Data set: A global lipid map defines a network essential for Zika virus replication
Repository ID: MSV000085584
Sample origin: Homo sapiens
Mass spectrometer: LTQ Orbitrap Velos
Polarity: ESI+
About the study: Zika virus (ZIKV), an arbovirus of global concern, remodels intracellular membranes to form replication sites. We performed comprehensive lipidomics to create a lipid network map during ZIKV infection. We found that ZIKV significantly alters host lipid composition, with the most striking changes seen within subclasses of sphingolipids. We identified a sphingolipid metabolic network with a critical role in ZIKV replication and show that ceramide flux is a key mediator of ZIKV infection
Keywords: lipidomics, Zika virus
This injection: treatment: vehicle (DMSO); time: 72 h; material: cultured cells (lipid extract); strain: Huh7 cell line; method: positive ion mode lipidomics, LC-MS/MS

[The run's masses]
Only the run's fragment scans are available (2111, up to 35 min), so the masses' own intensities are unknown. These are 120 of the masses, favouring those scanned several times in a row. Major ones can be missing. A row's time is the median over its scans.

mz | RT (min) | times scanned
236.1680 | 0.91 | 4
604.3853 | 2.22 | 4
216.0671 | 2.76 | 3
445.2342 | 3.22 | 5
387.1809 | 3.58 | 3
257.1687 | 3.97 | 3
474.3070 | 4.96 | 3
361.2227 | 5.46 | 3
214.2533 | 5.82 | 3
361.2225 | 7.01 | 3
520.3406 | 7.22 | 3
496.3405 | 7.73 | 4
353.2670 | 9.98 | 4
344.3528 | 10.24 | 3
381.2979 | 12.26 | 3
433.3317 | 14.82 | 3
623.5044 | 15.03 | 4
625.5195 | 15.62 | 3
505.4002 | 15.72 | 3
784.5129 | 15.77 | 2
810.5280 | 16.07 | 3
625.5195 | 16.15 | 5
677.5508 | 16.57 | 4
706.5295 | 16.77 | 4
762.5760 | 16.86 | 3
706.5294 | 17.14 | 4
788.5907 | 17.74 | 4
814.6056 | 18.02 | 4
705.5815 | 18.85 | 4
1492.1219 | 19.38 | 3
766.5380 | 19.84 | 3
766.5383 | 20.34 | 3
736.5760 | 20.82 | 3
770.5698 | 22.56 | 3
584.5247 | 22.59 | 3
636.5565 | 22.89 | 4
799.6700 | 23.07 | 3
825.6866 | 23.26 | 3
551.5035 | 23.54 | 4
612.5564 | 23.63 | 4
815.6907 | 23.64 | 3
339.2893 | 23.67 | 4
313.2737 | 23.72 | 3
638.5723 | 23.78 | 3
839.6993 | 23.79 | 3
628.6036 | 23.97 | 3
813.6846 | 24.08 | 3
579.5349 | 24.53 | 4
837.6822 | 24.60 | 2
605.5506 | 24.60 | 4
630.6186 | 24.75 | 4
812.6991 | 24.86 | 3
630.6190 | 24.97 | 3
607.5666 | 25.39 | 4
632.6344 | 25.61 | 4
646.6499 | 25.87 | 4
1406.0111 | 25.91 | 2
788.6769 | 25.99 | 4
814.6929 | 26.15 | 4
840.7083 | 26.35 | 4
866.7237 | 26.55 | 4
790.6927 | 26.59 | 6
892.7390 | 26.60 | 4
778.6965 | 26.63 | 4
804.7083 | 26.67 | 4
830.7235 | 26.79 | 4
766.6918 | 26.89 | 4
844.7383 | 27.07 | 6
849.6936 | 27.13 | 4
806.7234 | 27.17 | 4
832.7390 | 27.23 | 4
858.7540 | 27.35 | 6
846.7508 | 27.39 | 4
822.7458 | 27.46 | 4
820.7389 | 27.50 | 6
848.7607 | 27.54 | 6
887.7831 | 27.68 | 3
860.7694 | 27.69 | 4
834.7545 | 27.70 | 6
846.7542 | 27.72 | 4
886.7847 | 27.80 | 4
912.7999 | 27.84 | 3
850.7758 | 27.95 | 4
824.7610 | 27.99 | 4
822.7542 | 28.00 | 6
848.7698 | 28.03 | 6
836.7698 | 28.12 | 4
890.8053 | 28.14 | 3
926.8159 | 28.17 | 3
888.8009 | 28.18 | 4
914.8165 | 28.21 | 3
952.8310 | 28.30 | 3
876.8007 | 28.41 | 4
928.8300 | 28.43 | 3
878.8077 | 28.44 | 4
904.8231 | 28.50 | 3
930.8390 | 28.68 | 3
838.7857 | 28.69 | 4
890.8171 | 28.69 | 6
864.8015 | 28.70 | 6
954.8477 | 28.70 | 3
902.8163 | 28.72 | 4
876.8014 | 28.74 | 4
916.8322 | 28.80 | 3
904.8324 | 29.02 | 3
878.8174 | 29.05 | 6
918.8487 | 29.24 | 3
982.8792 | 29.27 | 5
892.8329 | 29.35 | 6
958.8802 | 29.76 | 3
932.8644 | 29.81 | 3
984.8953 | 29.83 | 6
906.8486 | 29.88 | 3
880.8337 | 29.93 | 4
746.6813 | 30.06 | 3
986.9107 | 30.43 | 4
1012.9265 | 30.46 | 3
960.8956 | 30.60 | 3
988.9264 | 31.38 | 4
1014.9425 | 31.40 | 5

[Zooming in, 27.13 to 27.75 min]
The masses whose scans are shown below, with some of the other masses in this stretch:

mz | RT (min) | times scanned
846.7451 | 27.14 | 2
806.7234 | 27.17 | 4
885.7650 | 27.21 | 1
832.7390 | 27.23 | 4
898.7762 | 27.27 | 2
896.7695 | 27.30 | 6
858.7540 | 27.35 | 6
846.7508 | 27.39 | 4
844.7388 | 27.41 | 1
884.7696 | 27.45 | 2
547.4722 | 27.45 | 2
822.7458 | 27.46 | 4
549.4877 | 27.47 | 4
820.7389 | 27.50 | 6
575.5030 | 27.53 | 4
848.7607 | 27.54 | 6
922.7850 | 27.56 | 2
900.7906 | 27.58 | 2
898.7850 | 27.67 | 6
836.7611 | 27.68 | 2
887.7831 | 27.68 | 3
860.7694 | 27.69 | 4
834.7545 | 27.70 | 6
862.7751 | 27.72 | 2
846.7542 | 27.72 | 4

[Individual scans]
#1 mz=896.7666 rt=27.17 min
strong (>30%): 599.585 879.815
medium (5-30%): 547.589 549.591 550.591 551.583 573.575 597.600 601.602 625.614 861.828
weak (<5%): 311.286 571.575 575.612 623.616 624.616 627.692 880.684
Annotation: The ion is C57H102NO6+. A better scan would help confirm this. Much of the strong signal is not assigned to this ion.

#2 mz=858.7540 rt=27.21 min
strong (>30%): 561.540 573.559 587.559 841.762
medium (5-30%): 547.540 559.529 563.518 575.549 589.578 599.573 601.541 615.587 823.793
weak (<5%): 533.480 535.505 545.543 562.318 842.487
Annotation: The ion is C54H100NO6+. A better scan would help confirm this.

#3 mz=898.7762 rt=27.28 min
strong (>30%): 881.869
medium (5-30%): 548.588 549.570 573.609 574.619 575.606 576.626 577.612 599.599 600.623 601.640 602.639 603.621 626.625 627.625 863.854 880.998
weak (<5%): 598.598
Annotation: Tentative composition C57H102NO6+. The selected precursor is its M+2 isotope peak.

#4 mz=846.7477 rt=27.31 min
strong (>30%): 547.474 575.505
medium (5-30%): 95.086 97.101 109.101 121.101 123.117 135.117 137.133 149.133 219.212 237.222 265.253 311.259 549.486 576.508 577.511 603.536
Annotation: Tentative composition C53H98NO6+.

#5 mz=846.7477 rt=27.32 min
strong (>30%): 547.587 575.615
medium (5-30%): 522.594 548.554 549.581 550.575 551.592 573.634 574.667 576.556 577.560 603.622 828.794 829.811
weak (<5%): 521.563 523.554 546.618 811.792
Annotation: Tentative composition C53H98NO6+. The selected precursor is its M+2 isotope peak.

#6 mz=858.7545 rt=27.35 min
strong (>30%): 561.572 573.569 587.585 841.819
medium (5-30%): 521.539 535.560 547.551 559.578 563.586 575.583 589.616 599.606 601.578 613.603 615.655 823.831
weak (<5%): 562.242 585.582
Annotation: Tentative composition C54H100NO6+.

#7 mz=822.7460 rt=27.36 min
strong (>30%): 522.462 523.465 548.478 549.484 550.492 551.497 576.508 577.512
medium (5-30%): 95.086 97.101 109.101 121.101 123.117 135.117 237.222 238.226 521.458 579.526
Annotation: Tentative composition C51H98NO6+. The selected precursor is its M+2 isotope peak.

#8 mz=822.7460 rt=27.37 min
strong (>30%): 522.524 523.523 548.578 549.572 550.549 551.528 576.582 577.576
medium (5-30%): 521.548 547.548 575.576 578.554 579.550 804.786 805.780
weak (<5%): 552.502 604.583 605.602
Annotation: Tentative composition C51H98NO6+. The selected precursor is its M+2 isotope peak.

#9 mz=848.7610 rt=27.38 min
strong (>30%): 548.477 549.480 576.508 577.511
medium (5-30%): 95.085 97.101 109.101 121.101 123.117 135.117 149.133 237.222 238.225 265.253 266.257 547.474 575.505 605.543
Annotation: The ion is C53H100NO6+. The selected precursor is its M+2 isotope peak.

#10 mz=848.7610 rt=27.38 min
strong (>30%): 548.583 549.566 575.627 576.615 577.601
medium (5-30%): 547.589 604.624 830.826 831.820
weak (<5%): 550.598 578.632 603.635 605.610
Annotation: The ion is C53H100NO6+. The selected precursor is its M+2 isotope peak.

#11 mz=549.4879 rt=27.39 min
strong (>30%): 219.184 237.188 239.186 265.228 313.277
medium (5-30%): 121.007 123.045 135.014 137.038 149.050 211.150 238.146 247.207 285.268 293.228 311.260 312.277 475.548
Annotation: The ion is C35H65O4+. A better scan would help confirm this. Much of the strong signal is not assigned to this ion.

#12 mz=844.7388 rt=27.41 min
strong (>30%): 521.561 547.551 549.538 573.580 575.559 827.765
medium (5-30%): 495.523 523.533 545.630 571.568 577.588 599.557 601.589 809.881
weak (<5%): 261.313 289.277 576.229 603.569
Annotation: Tentative composition C53H98NO6+.

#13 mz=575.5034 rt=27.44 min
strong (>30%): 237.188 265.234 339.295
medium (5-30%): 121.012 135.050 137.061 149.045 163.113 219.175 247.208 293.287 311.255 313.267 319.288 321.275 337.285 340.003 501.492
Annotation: Tentative composition C37H67O4+. Much of the strong signal is not assigned to this ion.

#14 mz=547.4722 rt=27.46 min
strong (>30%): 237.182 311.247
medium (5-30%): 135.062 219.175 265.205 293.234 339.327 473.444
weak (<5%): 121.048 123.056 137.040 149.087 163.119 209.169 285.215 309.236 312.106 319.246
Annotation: The ion is C35H63O4+. A better scan would help confirm this. Much of the strong signal is not assigned to this ion.

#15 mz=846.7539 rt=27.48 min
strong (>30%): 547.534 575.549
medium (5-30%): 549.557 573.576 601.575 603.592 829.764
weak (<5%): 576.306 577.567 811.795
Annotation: Tentative composition C53H100NO6+.

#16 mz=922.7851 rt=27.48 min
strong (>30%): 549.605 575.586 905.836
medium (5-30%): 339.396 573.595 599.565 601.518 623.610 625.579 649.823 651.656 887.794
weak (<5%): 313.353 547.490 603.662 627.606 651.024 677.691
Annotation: Tentative composition C59H104NO6+.

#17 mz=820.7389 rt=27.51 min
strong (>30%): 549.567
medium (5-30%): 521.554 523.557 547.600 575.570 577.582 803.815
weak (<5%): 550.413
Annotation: The ion is C51H98NO6+. A better scan would help confirm this.

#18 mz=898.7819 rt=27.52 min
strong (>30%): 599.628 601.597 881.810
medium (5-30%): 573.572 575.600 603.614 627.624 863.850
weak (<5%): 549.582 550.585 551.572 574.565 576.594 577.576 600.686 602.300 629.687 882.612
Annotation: Tentative composition C57H104NO6+. A better scan would help confirm this. Much of the strong signal is not assigned to this ion.

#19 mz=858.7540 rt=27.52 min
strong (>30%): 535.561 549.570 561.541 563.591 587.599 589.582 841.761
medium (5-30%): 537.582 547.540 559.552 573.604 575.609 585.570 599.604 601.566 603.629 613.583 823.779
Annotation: Tentative composition C54H100NO6+.

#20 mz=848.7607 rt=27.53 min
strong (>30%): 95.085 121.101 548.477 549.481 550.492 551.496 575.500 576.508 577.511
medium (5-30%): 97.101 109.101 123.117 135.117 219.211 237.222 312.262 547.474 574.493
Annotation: The ion is C53H100NO6+. The selected precursor is its M+2 isotope peak.

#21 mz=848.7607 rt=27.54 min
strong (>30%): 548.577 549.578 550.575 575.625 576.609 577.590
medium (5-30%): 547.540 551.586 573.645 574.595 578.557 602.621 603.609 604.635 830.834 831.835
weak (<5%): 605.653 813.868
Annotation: The ion is C53H100NO6+. Estimated probability 0.97. Class: Glycerolipids. The selected precursor is its M+2 isotope peak.

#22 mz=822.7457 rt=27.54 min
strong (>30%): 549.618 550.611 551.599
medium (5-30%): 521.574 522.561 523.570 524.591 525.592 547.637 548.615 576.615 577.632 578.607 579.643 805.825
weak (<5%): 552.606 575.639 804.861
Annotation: The ion is C51H98NO6+. The selected precursor is its M+2 isotope peak.

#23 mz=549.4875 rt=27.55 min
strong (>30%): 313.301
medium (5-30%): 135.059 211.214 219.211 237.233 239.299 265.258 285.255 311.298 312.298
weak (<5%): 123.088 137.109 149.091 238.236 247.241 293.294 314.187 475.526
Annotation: The ion is C35H65O4+. A better scan would help confirm this. Much of the strong signal is not assigned to this ion.

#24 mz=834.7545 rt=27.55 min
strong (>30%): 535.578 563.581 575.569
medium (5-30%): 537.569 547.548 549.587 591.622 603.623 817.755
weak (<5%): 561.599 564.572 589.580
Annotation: The ion is C52H100NO6+. A better scan would help confirm this.

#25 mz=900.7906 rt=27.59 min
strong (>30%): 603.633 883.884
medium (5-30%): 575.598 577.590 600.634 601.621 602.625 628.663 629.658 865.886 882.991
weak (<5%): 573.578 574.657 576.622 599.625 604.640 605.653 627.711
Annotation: Tentative composition C57H104NO6+. The selected precursor is its M+2 isotope peak.

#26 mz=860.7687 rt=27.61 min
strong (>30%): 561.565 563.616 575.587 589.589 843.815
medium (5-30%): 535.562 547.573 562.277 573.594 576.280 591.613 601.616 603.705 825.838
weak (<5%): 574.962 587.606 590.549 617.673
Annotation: Tentative composition C54H102NO6+.

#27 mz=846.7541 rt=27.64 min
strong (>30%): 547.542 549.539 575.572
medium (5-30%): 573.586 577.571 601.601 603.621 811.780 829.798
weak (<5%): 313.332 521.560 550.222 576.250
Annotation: Tentative composition C53H100NO6+. A better scan would help confirm this.

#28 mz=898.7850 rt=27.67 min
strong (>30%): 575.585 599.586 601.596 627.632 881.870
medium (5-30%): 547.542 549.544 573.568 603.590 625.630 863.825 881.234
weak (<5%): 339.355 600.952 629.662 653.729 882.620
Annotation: Tentative composition C57H104NO6+.

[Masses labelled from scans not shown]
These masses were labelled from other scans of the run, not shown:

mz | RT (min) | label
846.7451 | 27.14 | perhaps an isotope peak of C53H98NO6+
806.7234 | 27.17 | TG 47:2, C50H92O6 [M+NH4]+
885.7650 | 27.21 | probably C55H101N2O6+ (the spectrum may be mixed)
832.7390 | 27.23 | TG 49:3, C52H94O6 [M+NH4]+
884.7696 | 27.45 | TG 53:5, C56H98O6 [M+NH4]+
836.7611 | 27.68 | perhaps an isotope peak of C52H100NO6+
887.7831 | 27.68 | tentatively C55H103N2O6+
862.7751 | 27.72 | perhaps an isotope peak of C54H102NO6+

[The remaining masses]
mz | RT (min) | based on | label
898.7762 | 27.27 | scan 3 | perhaps an isotope peak of C57H102NO6+
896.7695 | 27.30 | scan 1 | probably C57H102NO6+ (the spectrum may be mixed)
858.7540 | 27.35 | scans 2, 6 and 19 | probably C54H100NO6+
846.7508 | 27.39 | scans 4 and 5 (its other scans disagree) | perhaps an isotope peak of C53H98NO6+
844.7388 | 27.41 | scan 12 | tentatively C53H98NO6+
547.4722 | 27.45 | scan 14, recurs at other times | probably C35H63O4+ (the spectrum may be mixed) (perhaps background, or a peak's tail)
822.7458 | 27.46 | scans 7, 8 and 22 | perhaps an isotope peak of C51H98NO6+
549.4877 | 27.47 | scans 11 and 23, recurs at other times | probably C35H65O4+ (the spectrum may be mixed) (perhaps background, or a peak's tail)
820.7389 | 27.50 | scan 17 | probably C51H98NO6+
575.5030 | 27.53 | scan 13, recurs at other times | tentatively C37H67O4+ (the spectrum may be mixed) (perhaps background, or a peak's tail)
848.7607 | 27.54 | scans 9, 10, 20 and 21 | perhaps an isotope peak of C53H100NO6+
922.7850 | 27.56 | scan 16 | tentatively C59H104NO6+
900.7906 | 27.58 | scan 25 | perhaps an isotope peak of C57H104NO6+
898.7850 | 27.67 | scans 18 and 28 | tentatively C57H104NO6+ (the spectrum may be mixed)
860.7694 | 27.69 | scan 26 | tentatively C54H102NO6+
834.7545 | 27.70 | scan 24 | probably C52H100NO6+
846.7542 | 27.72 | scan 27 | tentatively C53H100NO6+